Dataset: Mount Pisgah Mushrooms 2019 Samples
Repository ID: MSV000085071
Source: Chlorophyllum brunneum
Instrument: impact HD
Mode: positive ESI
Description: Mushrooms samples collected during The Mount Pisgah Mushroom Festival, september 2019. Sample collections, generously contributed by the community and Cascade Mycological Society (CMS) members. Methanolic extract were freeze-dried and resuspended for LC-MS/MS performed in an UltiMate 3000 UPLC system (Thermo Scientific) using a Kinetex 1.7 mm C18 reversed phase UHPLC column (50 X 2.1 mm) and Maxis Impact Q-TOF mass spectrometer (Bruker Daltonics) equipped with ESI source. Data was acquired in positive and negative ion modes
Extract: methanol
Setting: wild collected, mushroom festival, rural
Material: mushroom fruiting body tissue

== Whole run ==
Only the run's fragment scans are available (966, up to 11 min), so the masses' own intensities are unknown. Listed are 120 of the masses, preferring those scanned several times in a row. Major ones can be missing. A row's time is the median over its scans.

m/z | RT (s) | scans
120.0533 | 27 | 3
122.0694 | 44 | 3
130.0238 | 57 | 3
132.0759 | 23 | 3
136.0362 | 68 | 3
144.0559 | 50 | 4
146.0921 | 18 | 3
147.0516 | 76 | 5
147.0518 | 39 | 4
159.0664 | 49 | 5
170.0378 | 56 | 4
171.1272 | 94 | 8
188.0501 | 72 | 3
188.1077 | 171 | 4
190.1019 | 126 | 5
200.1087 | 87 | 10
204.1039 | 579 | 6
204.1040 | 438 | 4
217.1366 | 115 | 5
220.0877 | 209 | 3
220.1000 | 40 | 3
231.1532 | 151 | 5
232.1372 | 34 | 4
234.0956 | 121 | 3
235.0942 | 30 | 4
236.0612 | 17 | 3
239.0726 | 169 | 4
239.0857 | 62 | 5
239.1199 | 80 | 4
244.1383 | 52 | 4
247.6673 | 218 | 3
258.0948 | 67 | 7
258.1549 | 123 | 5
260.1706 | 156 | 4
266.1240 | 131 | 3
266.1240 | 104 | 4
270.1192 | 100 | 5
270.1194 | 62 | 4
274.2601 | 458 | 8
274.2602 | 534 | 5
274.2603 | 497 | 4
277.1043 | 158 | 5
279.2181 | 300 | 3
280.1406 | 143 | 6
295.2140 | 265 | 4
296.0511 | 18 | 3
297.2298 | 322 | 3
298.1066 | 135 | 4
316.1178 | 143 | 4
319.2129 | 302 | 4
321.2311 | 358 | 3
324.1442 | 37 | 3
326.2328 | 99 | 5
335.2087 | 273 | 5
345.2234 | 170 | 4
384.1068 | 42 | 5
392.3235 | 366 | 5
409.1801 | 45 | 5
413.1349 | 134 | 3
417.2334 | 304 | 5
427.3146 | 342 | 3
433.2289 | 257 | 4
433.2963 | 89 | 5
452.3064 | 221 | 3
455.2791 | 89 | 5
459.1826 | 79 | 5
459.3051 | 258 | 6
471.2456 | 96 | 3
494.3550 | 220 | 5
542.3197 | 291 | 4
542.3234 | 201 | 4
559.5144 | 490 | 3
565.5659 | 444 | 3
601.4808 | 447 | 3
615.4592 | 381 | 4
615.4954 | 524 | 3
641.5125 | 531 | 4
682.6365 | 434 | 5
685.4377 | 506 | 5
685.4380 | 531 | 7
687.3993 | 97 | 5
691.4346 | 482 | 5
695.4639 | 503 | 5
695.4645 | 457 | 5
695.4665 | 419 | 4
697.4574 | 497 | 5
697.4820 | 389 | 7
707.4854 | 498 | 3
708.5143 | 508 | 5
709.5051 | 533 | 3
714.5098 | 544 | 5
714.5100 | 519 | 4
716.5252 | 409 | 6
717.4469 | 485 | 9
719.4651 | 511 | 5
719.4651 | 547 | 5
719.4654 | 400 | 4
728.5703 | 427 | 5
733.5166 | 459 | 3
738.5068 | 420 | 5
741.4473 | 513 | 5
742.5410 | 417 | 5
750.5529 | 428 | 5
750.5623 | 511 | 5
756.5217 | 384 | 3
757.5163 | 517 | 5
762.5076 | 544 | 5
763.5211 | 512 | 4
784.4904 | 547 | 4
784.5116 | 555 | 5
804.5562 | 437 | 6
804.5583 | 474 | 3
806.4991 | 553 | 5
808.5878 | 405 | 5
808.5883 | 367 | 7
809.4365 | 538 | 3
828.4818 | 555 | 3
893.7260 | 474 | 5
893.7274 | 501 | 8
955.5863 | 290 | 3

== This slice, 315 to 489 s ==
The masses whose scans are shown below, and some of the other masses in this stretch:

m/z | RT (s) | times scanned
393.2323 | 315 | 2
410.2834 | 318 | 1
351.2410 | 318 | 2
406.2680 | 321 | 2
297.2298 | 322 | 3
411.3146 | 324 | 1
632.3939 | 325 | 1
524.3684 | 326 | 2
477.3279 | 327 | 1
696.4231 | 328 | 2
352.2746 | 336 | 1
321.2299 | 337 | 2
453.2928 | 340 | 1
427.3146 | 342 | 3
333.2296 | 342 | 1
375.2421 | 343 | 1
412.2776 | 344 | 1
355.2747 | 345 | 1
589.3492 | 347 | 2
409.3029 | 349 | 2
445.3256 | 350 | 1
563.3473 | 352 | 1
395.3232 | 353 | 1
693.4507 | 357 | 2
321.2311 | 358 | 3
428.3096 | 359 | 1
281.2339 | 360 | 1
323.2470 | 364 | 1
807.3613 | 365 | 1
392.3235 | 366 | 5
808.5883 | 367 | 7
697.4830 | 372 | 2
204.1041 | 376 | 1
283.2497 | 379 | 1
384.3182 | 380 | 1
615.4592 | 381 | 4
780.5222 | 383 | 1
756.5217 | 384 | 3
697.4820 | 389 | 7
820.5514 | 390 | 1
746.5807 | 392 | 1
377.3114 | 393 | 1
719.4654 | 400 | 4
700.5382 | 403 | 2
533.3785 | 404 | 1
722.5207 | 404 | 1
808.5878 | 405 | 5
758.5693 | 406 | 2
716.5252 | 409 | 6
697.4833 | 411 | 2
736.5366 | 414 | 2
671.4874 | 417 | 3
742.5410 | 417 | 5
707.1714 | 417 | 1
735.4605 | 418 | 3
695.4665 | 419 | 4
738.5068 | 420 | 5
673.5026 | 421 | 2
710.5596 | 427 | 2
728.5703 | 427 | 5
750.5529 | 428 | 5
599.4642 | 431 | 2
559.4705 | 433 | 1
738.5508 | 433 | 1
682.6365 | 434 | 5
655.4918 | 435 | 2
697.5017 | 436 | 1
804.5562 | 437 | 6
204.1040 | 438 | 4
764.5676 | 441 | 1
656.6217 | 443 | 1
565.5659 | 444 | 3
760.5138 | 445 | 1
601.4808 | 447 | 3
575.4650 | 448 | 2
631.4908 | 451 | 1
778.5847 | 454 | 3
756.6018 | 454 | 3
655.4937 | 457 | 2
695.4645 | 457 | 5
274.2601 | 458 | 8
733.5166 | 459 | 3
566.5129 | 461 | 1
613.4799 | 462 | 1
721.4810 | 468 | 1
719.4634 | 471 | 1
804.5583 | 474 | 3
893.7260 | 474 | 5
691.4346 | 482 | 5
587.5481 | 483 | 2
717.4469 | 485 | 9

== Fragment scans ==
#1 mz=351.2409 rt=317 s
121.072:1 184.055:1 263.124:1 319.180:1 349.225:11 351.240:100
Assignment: Best ion formula, uncertain: C21H32N2NaO+.

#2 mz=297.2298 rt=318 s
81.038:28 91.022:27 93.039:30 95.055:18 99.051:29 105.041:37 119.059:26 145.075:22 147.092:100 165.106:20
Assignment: Fragments with one fitting formula: 145.075 C9H9N2+. Formula candidates: C15H29N4O2+ 0.29. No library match.

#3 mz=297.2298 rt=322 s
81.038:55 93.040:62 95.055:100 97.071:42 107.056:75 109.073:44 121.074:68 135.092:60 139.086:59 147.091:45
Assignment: Fragments with one fitting formula: 147.091 C9H11N2+, 135.092 C8H11N2+. No confident formula. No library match.

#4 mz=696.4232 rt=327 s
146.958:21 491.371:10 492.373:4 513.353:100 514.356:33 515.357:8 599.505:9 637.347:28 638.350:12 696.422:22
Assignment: C35H64NNaO9P+; most likely C35H64NO9P as [M+Na]+. No structure assigned. Confidence 0.72.
Peak assignments: 637.347 = C32H55NaO9P+ (C3H9N lost) | 696.422 = C35H64NNaO9P+ precursor
Ranked candidates for C35H64NO9P [M+Na]+: CCCCCCCCCCCCCCCC(=O)OCC(COP(=O)([O-])OCC[N+](C)(C)C)OC(=O)CCCCCCc1ccco1 (in silico), p=6% | not listed, p=94%

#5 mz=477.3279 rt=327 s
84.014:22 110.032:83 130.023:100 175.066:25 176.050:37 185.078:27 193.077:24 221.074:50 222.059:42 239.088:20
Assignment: No confident formula. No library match.

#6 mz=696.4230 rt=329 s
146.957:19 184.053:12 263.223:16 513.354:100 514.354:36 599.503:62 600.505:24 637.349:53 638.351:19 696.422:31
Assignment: Neutral losses: C3H9N to 637.349. No confident formula. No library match.

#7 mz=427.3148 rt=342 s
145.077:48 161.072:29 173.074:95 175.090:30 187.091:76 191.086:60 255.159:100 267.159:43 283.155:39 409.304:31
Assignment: Neutral losses: H2O to 409.304. No confident formula. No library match.

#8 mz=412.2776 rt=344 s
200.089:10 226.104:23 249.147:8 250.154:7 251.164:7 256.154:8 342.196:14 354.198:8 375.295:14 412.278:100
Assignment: No confident formula. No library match.

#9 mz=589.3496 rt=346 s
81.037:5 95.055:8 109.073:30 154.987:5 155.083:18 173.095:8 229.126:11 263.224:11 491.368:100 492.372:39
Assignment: Best ion formula, uncertain: C30H54O9P+. This ion alone may not settle the call.

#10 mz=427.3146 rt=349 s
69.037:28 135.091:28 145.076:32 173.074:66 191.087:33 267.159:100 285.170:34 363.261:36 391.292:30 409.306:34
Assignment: Neutral losses: 2 H2O to 391.292. Fragments with one fitting formula: 145.076 C9H9N2+, 135.091 C8H11N2+. No confident formula. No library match.

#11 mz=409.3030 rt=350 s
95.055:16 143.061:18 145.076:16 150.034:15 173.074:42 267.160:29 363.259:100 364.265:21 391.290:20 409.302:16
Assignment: Neutral losses: H2O to 391.290, C2H6O to 363.259. Fragments with one fitting formula: 145.076 C9H9N2+, 143.061 C9H7N2+. No confident formula. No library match.

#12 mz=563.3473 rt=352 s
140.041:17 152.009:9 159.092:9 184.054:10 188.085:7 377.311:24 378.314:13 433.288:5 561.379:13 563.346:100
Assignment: No confident formula. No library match.

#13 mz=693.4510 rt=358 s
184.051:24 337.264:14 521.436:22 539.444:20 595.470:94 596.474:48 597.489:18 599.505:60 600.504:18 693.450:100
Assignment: C39H66O8P+; most likely C39H65O8P as [M+H]+. No structure assigned. A better scan would help confirm this. Confidence 0.71.
Peak assignments: 184.051 = C12H8O2+• | 595.470 = C39H63O4+ (H3PO4 lost) | 597.489 = C39H65O4+ (HO4P lost) | 693.450 = C39H66O8P+ precursor

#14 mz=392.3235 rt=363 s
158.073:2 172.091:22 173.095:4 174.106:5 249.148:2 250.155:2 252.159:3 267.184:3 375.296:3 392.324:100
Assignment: Neutral losses: NH3 to 375.296. No confident formula. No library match.

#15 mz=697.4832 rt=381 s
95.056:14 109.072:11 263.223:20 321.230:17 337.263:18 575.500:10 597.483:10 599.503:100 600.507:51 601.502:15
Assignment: C39H70O8P+; most likely C39H69O8P as [M+H]+. No structure assigned.

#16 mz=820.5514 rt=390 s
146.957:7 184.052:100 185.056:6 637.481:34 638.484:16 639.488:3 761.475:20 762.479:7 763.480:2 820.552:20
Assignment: Best ion formula, uncertain: C46H79NO9P+. Confidence 0.51.
Peak assignments: 761.475 = C43H70O9P+ (C3H9N lost) | 820.552 = C46H79NO9P+ precursor

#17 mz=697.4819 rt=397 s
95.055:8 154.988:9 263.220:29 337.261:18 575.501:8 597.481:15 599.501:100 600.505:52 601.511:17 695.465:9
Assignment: C39H70O8P+; most likely C39H69O8P as [M+H]+. No structure assigned.

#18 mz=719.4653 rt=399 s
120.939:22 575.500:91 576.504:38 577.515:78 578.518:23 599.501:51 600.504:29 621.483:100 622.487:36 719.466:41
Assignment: Best ion formula, uncertain: C39H69NaO8P+. A better scan would help confirm this.

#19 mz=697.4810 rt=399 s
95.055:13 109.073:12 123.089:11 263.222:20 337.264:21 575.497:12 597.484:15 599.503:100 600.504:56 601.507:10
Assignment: C39H70O8P+; most likely C39H69O8P as [M+H]+. No structure assigned. Confidence 0.93. Class: Glycerophospholipids.
Peak assignments: 263.222 = C14H31O4+ | 599.503 = C39H67O4+ (H3PO4 lost)

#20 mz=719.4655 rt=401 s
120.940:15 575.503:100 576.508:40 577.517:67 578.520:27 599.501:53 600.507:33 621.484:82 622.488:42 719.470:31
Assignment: C39H69NaO8P+; most likely C39H69O8P as [M+Na]+. No structure assigned. Confidence 0.84. Class: Glycerophospholipids. A better scan would help confirm this.
Peak assignments: 577.517 = C37H69O4+ | 599.501 = C37H68NaO4+ | 621.484 = C39H66NaO4+ (H3PO4 lost) | 719.470 = C39H69NaO8P+ precursor

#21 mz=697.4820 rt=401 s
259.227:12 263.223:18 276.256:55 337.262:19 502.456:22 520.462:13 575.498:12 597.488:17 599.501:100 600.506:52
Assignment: C39H70O8P+; most likely C39H69O8P as [M+H]+. No structure assigned. Confidence 0.93. Class: Glycerophospholipids. A better scan would help confirm this.
Peak assignments: 259.227 = C15H31O3+ | 263.223 = C14H31O4+ | 502.456 = C37H58+• | 597.488 = C39H65O4+ | 599.501 = C39H67O4+ (H3PO4 lost)

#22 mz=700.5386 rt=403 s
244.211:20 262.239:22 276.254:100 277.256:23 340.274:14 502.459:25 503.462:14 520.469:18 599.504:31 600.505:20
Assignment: A weak lead: HexCer 33:2;O3, C39H73NO9, [M+H]+. Confidence 0.67.
Peak assignments: 262.239 = C14H32NO3+ | 276.254 = C15H34NO3+ | 340.274 = C24H36O+• | 503.462 = C37H59+

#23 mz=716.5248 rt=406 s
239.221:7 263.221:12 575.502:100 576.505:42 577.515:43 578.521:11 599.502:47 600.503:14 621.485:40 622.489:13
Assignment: Fragments are those of a phosphatidylethanolamine. Mass fits PE 34:2, C39H74NO8P, as [M+H]+. Only the total of carbons and double bonds is known.
Peak assignments: 263.221 = C14H31O4+ | 575.502 = C37H67O4+ | 621.485 = C34H70O7P+ (C5H5NO lost)

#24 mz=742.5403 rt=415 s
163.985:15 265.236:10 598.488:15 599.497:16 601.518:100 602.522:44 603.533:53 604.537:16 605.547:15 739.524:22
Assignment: [M+H]+ of PE 36:3, C41H76NO8P (rule-based lipid annotation). Sum composition; the individual chains are not resolved.
Peak assignments: 601.518 = C39H69O4+ | 603.533 = C39H71O4+

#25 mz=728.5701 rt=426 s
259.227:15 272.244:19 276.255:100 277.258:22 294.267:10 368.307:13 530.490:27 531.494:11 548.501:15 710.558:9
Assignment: Best ion formula, uncertain: C41H78NO9+. A better scan would help confirm this.

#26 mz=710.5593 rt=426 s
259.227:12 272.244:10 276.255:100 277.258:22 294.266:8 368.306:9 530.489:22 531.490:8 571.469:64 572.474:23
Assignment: Probably HexCer 35:3;O2, C41H75NO8, as [M+H]+. A better scan would help confirm this. Confidence 0.74.
Peak assignments: 259.227 = C15H31O3+ | 276.255 = C15H34NO3+

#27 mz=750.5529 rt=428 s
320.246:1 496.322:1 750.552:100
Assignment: A weak lead: HexCer 35:2;O3, C41H77NO9, [M+Na]+. A better scan would help confirm this. Confidence 0.63.
Peak assignments: 496.322 = C25H47NNaO7+ | 750.552 = C41H77NNaO9+ precursor

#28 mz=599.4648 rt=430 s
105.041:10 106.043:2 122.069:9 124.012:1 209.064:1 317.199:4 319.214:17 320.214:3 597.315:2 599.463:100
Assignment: Formula candidates: C33H63N2O7+ 0.23. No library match.

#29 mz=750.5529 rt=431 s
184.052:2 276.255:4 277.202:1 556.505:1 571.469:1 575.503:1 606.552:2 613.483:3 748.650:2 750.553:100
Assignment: Best ion formula, uncertain: C41H77NNaO9+. A better scan would help confirm this. Confidence 0.78.
Peak assignments: 184.052 = C12H8O2+• | 277.202 = C14H29O5+ | 556.505 = C35H67NNaO2+ | 571.469 = C35H64NaO4+ | 750.553 = C41H77NNaO9+ precursor

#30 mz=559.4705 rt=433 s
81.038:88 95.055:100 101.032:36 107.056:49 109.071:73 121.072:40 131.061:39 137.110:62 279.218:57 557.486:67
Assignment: Fragments with one fitting formula: 131.061 C8H7N2+. No confident formula. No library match.

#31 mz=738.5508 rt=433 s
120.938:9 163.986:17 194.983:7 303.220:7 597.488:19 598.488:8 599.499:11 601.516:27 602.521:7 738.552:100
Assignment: Probably HexCer 34:1;O3, C40H77NO9, as [M+Na]+. This ion alone may not settle the call. Confidence 0.76.
Peak assignments: 303.220 = C19H29NO2+• | 599.499 = C37H68NaO4+ | 738.552 = C40H77NNaO9+ precursor

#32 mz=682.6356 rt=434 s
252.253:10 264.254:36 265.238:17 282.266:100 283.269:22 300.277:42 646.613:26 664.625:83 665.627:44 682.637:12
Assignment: Best ion formula, uncertain: C42H84NO5+. Some main peaks are unassigned, so the spectrum may be mixed.

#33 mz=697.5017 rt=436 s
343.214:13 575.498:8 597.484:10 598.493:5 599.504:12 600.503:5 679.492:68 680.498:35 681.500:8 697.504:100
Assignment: No confident formula. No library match.

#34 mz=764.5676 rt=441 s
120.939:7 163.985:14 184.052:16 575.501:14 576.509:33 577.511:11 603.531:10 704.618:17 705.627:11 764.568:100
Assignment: A weak lead: HexCer 36:2;O3, C42H79NO9, [M+Na]+. This ion alone may not settle the call. Confidence 0.64.
Peak assignments: 184.052 = C12H8O2+• | 603.531 = C37H72NaO4+ | 764.568 = C42H79NNaO9+ precursor

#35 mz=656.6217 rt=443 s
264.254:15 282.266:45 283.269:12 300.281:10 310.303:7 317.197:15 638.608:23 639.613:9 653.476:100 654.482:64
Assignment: Best ion formula, uncertain: C40H82NO5+. Some main peaks are unassigned, so the spectrum may be mixed.

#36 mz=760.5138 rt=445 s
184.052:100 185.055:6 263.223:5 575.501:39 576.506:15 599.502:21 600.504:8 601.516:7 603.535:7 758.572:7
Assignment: [M+H]+ of PS 34:2, C40H74NO10P (rule-based lipid annotation).
Peak assignments: 263.223 = C14H31O4+ | 575.501 = C37H67O4+ | 599.502 = C39H67O4+ | 601.516 = C39H69O4+ | 603.535 = C39H71O4+

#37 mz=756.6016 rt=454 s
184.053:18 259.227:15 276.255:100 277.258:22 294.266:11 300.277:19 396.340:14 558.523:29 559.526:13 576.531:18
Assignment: Probably HexCer 37:2;O3, C43H81NO9, as [M+H]+. A better scan would help confirm this. Confidence 0.77.
Peak assignments: 184.053 = C12H8O2+• | 259.227 = C15H31O3+ | 276.255 = C15H34NO3+ | 396.340 = C28H44O+• | 558.523 = C37H68NO2+

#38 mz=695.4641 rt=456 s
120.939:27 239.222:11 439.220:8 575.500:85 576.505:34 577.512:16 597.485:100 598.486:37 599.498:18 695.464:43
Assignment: Probably PA 34:2, C37H69O8P, as [M+Na]+. Confidence 0.89.
Peak assignments: 439.220 = C21H37NaO6P+ | 575.500 = C35H68NaO4+ | 597.485 = C37H66NaO4+ (H3PO4 lost) | 599.498 = C37H68NaO4+ (HO4P lost) | 695.464 = C37H69NaO8P+ precursor

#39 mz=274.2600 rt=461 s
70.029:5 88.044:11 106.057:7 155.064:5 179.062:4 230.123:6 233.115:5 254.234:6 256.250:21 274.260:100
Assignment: Neutral losses: H2O to 256.250. Fragments with one fitting formula: 70.029 C3H4NO+. No confident formula. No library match.

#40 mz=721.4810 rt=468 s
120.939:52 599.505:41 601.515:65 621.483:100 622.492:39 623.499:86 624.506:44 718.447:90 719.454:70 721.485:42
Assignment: Best ion formula, uncertain: C39H71NaO8P+.

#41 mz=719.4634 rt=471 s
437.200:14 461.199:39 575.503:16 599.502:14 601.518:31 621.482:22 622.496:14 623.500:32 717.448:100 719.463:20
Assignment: Best ion formula, uncertain: C39H69NaO8P+.

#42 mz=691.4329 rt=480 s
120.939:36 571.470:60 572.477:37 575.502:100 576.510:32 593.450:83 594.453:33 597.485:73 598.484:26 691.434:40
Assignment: The ion is C37H65NaO8P+. Some main peaks are unassigned, so the spectrum may be mixed.

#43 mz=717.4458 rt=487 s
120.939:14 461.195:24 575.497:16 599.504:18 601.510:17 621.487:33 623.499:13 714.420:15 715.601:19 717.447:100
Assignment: Best ion formula, uncertain: C39H67NaO8P+. A better scan would help confirm this.

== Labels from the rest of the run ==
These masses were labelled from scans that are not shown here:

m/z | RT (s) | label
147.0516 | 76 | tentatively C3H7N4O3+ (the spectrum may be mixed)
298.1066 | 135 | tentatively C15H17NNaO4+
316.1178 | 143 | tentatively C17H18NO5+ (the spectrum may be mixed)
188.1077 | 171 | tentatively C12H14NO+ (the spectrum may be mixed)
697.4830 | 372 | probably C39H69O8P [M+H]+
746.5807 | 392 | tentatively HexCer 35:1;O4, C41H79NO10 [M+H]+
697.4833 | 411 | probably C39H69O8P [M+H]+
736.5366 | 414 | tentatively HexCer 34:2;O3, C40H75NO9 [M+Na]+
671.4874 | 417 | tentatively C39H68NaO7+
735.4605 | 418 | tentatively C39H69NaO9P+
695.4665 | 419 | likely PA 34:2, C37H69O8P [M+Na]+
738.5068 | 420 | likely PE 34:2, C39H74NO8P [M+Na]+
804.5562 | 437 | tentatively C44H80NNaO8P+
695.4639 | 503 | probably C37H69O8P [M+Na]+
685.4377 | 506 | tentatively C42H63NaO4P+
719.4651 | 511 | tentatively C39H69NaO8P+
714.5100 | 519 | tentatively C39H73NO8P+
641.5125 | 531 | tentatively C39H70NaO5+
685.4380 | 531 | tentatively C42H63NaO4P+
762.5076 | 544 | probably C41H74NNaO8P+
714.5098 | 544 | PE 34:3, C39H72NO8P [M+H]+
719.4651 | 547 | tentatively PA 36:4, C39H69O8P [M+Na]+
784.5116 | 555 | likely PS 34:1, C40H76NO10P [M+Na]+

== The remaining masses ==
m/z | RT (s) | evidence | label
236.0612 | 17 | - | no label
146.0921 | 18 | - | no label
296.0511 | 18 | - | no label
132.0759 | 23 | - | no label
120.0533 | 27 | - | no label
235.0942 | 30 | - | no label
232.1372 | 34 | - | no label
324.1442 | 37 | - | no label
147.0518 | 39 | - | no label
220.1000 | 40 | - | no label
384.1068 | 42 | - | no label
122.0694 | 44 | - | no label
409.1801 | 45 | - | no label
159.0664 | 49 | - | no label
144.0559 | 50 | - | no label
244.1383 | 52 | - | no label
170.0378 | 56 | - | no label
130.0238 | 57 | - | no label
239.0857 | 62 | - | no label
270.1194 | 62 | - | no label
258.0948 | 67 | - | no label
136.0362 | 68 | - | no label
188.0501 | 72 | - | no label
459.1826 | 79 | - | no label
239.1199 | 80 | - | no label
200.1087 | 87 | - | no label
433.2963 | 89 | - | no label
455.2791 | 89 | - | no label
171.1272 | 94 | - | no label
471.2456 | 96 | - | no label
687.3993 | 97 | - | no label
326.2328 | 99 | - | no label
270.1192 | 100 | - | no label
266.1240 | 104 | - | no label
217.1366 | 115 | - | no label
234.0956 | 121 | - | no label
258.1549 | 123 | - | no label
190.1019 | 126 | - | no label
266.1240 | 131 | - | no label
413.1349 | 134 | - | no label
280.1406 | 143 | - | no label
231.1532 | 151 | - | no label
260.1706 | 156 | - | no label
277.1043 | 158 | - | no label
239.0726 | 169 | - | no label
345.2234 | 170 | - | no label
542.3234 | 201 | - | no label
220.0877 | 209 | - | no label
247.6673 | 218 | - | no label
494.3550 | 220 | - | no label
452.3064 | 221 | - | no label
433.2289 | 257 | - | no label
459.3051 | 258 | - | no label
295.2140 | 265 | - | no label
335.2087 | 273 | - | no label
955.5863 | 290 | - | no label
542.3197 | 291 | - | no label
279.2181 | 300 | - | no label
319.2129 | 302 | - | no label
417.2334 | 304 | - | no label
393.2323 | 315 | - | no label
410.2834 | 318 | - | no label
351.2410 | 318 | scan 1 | tentatively C21H32N2NaO+
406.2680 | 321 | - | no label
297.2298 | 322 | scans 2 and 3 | no label
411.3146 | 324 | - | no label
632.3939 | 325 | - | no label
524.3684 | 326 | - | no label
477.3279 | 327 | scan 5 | no label
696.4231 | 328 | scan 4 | probably C35H64NO9P [M+Na]+
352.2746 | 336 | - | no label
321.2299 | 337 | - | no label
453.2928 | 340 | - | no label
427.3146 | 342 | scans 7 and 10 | no label
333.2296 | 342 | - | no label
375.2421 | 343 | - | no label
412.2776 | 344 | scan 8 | no label
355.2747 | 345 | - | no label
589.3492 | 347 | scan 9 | tentatively C30H54O9P+
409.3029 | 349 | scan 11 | no label
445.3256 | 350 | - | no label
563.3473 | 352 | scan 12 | no label
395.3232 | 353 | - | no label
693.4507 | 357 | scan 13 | probably C39H65O8P [M+H]+
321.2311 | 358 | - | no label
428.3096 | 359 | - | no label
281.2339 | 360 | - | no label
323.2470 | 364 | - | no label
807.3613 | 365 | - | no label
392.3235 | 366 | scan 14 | no label
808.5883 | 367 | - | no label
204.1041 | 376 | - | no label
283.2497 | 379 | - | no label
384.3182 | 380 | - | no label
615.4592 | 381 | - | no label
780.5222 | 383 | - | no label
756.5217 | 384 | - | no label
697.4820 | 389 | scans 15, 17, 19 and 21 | probably C39H69O8P [M+H]+
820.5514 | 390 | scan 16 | tentatively C46H79NO9P+
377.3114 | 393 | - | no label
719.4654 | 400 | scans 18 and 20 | probably C39H69O8P [M+Na]+
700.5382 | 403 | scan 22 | tentatively HexCer 33:2;O3, C39H73NO9 [M+H]+
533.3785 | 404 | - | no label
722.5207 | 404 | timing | probably [M+Na]+ of the molecule that gives 700.5382 (tentatively HexCer 33:2;O3)
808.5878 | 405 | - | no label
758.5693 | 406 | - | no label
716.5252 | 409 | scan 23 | PE 34:2, C39H74NO8P [M+H]+
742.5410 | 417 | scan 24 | PE 36:3, C41H76NO8P [M+H]+
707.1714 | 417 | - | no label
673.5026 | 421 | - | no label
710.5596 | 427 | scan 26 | likely HexCer 35:3;O2, C41H75NO8 [M+H]+
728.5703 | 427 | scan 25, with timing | probably [M+H]+ of the molecule that gives 750.5529 (tentatively HexCer 35:2;O3)
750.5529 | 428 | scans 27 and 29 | tentatively HexCer 35:2;O3, C41H77NO9 [M+Na]+
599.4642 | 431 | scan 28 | no label
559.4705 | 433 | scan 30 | no label
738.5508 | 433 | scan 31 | likely HexCer 34:1;O3, C40H77NO9 [M+Na]+
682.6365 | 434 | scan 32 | tentatively C42H84NO5+ (the spectrum may be mixed)
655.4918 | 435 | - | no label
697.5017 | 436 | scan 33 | no label
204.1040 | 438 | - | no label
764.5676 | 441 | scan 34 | tentatively HexCer 36:2;O3, C42H79NO9 [M+Na]+
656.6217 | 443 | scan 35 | tentatively C40H82NO5+ (the spectrum may be mixed)
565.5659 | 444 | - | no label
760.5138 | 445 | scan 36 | PS 34:2, C40H74NO10P [M+H]+
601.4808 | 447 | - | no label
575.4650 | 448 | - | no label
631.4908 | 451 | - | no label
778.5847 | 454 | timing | probably [M+Na]+ of the molecule that gives 756.6018 (likely HexCer 37:2;O3)
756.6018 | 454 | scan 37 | likely HexCer 37:2;O3, C43H81NO9 [M+H]+
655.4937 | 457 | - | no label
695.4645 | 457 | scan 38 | likely PA 34:2, C37H69O8P [M+Na]+
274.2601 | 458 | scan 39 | no label
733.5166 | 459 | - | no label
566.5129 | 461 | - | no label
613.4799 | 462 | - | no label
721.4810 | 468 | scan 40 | tentatively C39H71NaO8P+
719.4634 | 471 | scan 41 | tentatively C39H69NaO8P+
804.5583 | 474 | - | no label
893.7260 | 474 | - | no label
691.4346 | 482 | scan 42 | probably C37H65NaO8P+ (the spectrum may be mixed)
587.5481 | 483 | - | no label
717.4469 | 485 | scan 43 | tentatively C39H67NaO8P+
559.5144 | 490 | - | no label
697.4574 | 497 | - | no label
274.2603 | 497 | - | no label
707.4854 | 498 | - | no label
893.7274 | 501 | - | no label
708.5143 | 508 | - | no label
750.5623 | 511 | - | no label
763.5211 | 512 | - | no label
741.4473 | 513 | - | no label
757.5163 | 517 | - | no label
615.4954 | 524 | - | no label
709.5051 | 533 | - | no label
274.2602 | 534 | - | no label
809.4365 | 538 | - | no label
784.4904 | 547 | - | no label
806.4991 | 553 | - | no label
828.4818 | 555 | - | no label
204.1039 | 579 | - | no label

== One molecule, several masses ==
- At 403 s, 2 masses probably come from one molecule, tentatively HexCer 33:2;O3 (C39H73NO9): 700.5382 [M+H]+ and 722.5207 [M+Na]+.
- At 428 s, 2 masses probably come from one molecule, tentatively HexCer 35:2;O3 (C41H77NO9): 750.5529 [M+Na]+ and 728.5703 [M+H]+.
- At 454 s, 2 masses probably come from one molecule, likely HexCer 37:2;O3 (C43H81NO9): 756.6018 [M+H]+ and 778.5847 [M+Na]+.